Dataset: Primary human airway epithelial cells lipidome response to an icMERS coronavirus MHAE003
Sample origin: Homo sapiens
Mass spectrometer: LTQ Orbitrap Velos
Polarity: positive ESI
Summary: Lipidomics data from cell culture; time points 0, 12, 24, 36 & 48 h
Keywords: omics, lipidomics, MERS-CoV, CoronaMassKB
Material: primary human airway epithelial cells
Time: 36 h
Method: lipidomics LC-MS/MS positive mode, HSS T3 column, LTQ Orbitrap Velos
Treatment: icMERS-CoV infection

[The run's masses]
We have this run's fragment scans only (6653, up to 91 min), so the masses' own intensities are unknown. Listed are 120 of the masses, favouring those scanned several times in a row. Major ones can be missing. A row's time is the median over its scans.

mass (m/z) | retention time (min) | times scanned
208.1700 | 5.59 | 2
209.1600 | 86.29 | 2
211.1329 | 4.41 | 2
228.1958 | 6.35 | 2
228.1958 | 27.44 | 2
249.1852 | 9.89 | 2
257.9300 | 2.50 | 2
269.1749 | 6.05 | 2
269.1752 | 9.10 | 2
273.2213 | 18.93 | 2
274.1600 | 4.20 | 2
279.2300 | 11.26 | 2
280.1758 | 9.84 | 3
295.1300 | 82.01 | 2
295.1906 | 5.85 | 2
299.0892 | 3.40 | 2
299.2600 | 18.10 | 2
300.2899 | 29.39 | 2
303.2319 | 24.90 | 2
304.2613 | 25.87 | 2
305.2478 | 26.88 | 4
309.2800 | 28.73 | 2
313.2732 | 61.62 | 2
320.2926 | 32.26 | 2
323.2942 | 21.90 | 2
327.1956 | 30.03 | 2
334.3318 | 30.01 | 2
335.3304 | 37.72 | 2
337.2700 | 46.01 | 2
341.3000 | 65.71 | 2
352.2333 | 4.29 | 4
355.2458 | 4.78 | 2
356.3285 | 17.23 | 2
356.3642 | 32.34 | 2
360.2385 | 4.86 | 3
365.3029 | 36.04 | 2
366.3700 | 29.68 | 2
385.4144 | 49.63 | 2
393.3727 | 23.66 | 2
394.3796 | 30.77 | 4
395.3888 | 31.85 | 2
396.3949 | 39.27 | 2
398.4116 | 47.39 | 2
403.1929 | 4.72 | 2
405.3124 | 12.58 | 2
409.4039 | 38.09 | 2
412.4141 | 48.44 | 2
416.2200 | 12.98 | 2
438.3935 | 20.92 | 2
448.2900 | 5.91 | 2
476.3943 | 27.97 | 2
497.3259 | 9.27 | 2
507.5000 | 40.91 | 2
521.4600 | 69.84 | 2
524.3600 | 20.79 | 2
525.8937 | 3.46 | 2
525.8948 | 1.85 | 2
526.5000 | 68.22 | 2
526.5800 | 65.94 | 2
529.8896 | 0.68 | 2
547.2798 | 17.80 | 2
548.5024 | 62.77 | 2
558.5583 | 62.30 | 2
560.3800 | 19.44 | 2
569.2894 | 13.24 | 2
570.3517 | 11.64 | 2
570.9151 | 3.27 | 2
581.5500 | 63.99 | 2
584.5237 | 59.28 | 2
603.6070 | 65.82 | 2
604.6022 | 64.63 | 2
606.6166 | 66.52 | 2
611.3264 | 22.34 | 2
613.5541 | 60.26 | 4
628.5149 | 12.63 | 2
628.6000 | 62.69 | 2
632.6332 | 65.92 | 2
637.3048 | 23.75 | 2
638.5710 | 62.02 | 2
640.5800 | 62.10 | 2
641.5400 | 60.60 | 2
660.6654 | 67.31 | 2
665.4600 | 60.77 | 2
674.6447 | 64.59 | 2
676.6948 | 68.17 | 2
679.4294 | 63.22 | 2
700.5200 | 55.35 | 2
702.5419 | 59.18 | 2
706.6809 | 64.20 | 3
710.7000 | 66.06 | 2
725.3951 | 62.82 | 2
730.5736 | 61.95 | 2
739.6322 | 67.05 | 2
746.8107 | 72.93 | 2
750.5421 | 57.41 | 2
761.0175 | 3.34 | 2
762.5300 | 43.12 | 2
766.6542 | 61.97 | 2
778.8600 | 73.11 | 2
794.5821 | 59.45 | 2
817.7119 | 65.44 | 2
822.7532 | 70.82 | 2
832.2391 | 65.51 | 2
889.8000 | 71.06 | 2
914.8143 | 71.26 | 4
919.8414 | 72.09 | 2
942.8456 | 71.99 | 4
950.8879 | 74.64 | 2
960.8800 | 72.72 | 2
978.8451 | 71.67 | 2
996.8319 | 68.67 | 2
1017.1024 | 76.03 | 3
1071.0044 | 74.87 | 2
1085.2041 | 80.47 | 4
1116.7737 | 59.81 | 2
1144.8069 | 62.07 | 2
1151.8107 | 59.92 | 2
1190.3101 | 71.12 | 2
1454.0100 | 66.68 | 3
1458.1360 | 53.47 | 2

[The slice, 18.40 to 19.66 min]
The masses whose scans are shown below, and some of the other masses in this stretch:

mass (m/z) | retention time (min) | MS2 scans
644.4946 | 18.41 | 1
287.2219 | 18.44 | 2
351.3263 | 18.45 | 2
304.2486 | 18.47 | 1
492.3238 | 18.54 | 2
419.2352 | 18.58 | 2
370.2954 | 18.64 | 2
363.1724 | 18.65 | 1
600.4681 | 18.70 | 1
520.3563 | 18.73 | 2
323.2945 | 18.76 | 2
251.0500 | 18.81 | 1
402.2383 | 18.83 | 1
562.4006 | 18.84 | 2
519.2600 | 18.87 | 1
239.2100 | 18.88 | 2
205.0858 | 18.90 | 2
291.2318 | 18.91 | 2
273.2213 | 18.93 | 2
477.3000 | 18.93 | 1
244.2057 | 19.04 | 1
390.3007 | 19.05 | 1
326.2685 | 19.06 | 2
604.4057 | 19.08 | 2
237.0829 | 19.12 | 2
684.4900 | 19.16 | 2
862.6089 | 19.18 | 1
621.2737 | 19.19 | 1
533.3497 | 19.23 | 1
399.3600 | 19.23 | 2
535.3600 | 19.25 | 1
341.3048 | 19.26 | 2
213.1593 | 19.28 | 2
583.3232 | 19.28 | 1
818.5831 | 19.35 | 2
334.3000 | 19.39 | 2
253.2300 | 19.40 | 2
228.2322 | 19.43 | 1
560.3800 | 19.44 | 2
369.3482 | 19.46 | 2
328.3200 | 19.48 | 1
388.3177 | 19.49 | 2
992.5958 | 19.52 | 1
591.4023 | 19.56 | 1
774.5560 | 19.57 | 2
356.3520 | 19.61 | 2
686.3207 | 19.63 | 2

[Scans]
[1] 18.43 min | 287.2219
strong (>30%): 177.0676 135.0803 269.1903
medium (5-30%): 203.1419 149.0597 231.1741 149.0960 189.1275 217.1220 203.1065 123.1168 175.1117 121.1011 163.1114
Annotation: Fragments with one fitting formula: 123.1168 C9H15+.

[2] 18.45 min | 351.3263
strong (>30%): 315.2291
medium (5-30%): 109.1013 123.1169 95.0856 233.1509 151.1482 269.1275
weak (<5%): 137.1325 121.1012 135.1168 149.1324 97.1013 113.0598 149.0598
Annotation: Best ion formula, uncertain: C23H43O2+. A better scan would help confirm this.

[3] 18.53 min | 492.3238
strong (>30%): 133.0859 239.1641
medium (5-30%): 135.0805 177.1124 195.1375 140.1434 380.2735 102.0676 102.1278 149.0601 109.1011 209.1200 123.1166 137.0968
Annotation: Fragments with one fitting formula: 140.1434 C9H18N+, 137.0968 C9H13O+, 123.1166 C9H15+, 109.1011 C8H13+, 102.1278 C6H16N+.

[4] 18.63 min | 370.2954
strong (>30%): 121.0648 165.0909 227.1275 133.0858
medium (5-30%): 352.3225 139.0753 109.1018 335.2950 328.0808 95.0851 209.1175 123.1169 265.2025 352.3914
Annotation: C21H40NO4+; most likely C21H36O4 as [M+NH4]+. No structure assigned. Confidence 0.85.
Peaks: 95.0851 C7H11+; 109.1018 C8H13+; 121.0648 C8H9O+; 123.1169 C9H15+; 139.0753 C8H11O2+; 165.0909 C10H13O2+; 227.1275 C12H19O4+

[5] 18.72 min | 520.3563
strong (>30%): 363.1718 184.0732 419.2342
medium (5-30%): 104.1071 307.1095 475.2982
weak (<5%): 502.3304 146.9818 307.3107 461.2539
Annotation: Best ion formula, uncertain: C30H51NO4P+. Confidence 0.75.
Peaks: 184.0732 C5H15NO4P+; 307.1095 C16H20O4P+; 363.1718 C20H28O4P+; 419.2342 C24H36O4P+; 475.2982 C28H44O4P+ (loss of C2H7N)

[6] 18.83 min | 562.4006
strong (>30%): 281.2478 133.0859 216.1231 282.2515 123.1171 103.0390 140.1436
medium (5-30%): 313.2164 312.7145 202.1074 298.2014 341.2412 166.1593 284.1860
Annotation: Fragments with one fitting formula: 166.1593 C11H20N+, 140.1436 C9H18N+, 123.1171 C9H15+, 103.0390 C4H7O3+.

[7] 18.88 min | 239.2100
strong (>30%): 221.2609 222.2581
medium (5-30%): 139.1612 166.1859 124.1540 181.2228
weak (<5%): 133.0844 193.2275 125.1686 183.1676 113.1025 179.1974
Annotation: Composition C14H27N2O+; not identified further. A better scan would help confirm this. Some main peaks are unassigned, so the spectrum may be mixed.

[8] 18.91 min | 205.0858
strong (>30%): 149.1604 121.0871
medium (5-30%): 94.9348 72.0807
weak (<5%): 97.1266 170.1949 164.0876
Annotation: Composition C12H13O3+; not identified further. A better scan would help confirm this. Some main peaks are unassigned, so the spectrum may be mixed.

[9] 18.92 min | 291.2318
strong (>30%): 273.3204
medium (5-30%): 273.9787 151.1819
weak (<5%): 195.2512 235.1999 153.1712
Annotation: Composition C19H31O2+; not identified further. A better scan would help confirm this. Some main peaks are unassigned, so the spectrum may be mixed.

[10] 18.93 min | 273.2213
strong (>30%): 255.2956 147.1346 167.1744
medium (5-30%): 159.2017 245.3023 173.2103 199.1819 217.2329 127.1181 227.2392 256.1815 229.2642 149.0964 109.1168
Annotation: Composition C19H29O+; not identified further. A better scan would help confirm this. Some main peaks are unassigned, so the spectrum may be mixed.

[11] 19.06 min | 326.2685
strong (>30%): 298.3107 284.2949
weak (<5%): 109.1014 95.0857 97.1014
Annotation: Best ion formula, uncertain: C19H36NO3+. A better scan would help confirm this. Some main peaks are unassigned, so the spectrum may be mixed.

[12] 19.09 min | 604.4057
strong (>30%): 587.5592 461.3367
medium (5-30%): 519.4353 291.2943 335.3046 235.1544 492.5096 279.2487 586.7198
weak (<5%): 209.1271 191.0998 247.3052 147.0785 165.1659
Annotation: Best ion formula, uncertain: C31H58NO10+. A better scan would help confirm this. Some main peaks are unassigned, so the spectrum may be mixed.

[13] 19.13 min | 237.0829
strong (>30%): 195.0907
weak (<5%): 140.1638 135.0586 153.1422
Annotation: Reads as inorganic or metal-containing ion. A better scan would help confirm this. Confidence 0.91.

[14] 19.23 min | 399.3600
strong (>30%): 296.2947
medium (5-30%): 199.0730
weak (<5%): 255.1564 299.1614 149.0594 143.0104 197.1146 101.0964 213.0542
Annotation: [M+H]+ of C23H46N2O3; probably pendecamaine, CCCCCCCCCCCCCCCC(=O)NCCC[N+](C)(C)CC(=O)[O-] or a near isomer. Confidence 0.81. Likely class: Carboxylic acids and derivatives.
Peaks: 296.2947 C19H38NO+

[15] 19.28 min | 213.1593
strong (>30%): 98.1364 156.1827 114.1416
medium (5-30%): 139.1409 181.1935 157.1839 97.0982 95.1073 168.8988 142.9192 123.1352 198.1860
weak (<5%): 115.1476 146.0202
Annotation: Composition C11H21N2O2+; not identified further. A better scan would help confirm this. Some main peaks are unassigned, so the spectrum may be mixed.

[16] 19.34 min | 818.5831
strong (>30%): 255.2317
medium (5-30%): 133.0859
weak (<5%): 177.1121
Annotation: [M+NH4]+ of C40H80O15; probably CCCCCCCCCCCCCC(=O)OCCOCCOCCOCCOCCOCCOCCOCCOCCOCCOCCOCCOCCO or a near isomer. Confidence 0.77. Likely class: Fatty Acyls.
Peaks: 133.0859 C6H13O3+; 255.2317 C16H31O2+

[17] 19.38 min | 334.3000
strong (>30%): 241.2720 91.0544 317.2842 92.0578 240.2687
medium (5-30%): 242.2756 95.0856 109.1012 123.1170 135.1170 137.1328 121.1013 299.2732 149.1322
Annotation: Fragments with one fitting formula: 123.1170 C9H15+, 121.1013 C9H13+, 109.1012 C8H13+, 95.0856 C7H11+, 91.0544 C7H7+. Commonly read as 91.0544 (benzyl or tropylium), though other structures fit.

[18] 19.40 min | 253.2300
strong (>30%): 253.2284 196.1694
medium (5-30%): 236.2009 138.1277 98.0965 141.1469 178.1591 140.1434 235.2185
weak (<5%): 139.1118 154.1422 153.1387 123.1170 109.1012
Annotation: C15H29N2O+; most likely C15H28N2O as [M+H]+. No structure assigned. Confidence 0.74.
Peaks: 98.0965 C6H12N+; 109.1012 C8H13+; 123.1170 C9H15+; 138.1277 C9H16N+; 139.1118 C9H15O+; 140.1434 C9H18N+; 153.1387 C9H17N2+; 178.1591 C12H20N+ (loss of C3H9NO); 196.1694 C12H22NO+ (loss of C3H7N); 235.2185 C15H27N2+ (loss of H2O); 236.2009 C15H26NO+ (loss of NH3); 253.2284 C15H29N2O+ (precursor)

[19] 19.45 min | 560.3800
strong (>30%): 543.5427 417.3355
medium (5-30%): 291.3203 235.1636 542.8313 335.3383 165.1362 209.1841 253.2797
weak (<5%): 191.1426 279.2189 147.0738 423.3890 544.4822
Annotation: Best ion formula, uncertain: C29H54NO9+. A better scan would help confirm this. Some main peaks are unassigned, so the spectrum may be mixed.

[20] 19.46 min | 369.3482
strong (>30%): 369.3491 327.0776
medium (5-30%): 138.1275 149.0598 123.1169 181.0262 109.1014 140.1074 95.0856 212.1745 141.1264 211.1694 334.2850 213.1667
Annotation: Fragments with one fitting formula: 138.1275 C9H16N+, 123.1169 C9H15+, 109.1014 C8H13+, 95.0856 C7H11+.

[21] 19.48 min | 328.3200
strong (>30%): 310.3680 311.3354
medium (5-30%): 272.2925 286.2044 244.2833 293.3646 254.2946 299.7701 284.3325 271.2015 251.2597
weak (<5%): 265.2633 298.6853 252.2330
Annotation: Best ion formula, uncertain: C20H42NO2+. Some main peaks are unassigned, so the spectrum may be mixed.

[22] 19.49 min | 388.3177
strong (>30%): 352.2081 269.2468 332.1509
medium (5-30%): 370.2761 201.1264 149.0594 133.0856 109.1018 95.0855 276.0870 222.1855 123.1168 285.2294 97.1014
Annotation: Fragments with one fitting formula: 123.1168 C9H15+, 109.1018 C8H13+, 97.1014 C7H13+, 95.0855 C7H11+.

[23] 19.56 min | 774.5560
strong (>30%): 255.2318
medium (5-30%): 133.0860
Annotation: [M+NH4]+ of C38H76O14; a weak lead is CCCCCCCCCCCCCC(=O)OCCOCCOCCOCCOCCOCCOCCOCCOCCOCCOCCOCCO or something close to it. Confidence 0.51.
Peaks: 133.0860 C6H13O3+; 255.2318 C16H31O2+

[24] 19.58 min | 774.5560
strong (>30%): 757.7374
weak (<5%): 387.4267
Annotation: Composition C38H80NO14+; not identified further. A better scan would help confirm this. Some main peaks are unassigned, so the spectrum may be mixed.

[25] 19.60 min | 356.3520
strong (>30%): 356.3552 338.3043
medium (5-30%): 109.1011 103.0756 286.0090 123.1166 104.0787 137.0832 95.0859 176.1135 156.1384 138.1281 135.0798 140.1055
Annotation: Best ion formula, uncertain: C22H46NO2+. A better scan would help confirm this.

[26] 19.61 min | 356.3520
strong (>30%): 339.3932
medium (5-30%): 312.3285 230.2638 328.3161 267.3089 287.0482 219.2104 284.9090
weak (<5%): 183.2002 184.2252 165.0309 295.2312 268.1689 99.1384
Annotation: Composition C22H46NO2+; not identified further. Some main peaks are unassigned, so the spectrum may be mixed.

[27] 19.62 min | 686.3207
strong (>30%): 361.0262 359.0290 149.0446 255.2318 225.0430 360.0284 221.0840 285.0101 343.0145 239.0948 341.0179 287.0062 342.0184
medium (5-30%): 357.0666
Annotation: No confident match or formula.

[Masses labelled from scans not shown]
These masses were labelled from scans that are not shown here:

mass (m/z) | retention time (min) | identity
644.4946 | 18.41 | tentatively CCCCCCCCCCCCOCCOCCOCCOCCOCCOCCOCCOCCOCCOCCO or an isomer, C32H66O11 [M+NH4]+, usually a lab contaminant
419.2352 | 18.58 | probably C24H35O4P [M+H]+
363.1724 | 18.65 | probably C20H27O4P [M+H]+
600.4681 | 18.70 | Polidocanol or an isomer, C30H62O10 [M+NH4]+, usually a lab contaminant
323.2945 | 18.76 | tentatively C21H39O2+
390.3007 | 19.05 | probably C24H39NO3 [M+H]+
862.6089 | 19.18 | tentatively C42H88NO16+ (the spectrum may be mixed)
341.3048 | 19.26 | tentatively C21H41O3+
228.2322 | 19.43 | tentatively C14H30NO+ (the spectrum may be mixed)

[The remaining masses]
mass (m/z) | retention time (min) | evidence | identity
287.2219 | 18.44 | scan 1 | unknown
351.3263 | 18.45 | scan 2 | tentatively C23H43O2+
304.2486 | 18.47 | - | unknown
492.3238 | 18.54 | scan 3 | unknown
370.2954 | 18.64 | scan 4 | probably C21H36O4 [M+NH4]+
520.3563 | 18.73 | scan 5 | tentatively C30H51NO4P+
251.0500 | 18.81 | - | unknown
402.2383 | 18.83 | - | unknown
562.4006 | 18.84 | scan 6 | unknown
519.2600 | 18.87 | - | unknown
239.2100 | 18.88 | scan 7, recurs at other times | probably C14H27N2O+ (the spectrum may be mixed) (perhaps background, or a peak's tail)
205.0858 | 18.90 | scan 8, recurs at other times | probably C12H13O3+ (the spectrum may be mixed) (perhaps background, or a peak's tail)
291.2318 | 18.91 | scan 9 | probably C19H31O2+ (the spectrum may be mixed)
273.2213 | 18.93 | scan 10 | probably C19H29O+ (the spectrum may be mixed)
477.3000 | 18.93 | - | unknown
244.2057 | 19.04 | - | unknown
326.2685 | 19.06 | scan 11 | tentatively C19H36NO3+ (the spectrum may be mixed)
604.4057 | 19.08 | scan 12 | tentatively C31H58NO10+ (the spectrum may be mixed)
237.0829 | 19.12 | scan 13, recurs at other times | probably an inorganic or metal-containing ion (perhaps background, or a peak's tail)
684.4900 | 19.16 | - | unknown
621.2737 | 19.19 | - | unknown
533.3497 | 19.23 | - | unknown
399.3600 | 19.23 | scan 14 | likely pendecamaine or an isomer, C23H46N2O3 [M+H]+, usually a lab contaminant
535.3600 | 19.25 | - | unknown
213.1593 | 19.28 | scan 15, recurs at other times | probably C11H21N2O2+ (the spectrum may be mixed) (perhaps background, or a peak's tail)
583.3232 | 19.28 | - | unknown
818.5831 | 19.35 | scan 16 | likely CCCCCCCCCCCCCC(=O)OCCOCCOCCOCCOCCOCCOCCOCCOCCOCCOCCOCCOCCO or an isomer, C40H80O15 [M+NH4]+, usually a lab contaminant
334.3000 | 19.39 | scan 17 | unknown
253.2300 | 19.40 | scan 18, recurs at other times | probably C15H28N2O [M+H]+ (perhaps background, or a peak's tail)
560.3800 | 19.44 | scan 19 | tentatively C29H54NO9+ (the spectrum may be mixed)
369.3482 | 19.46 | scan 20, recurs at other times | unknown (perhaps background, or a peak's tail)
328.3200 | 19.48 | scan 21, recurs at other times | tentatively C20H42NO2+ (the spectrum may be mixed) (perhaps background, or a peak's tail)
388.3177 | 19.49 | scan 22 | unknown
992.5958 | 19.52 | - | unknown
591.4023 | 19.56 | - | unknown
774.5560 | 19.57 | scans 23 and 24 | tentatively CCCCCCCCCCCCCC(=O)OCCOCCOCCOCCOCCOCCOCCOCCOCCOCCOCCOCCO or an isomer, C38H76O14 [M+NH4]+, usually a lab contaminant
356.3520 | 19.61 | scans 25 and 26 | tentatively C22H46NO2+
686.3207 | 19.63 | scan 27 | unknown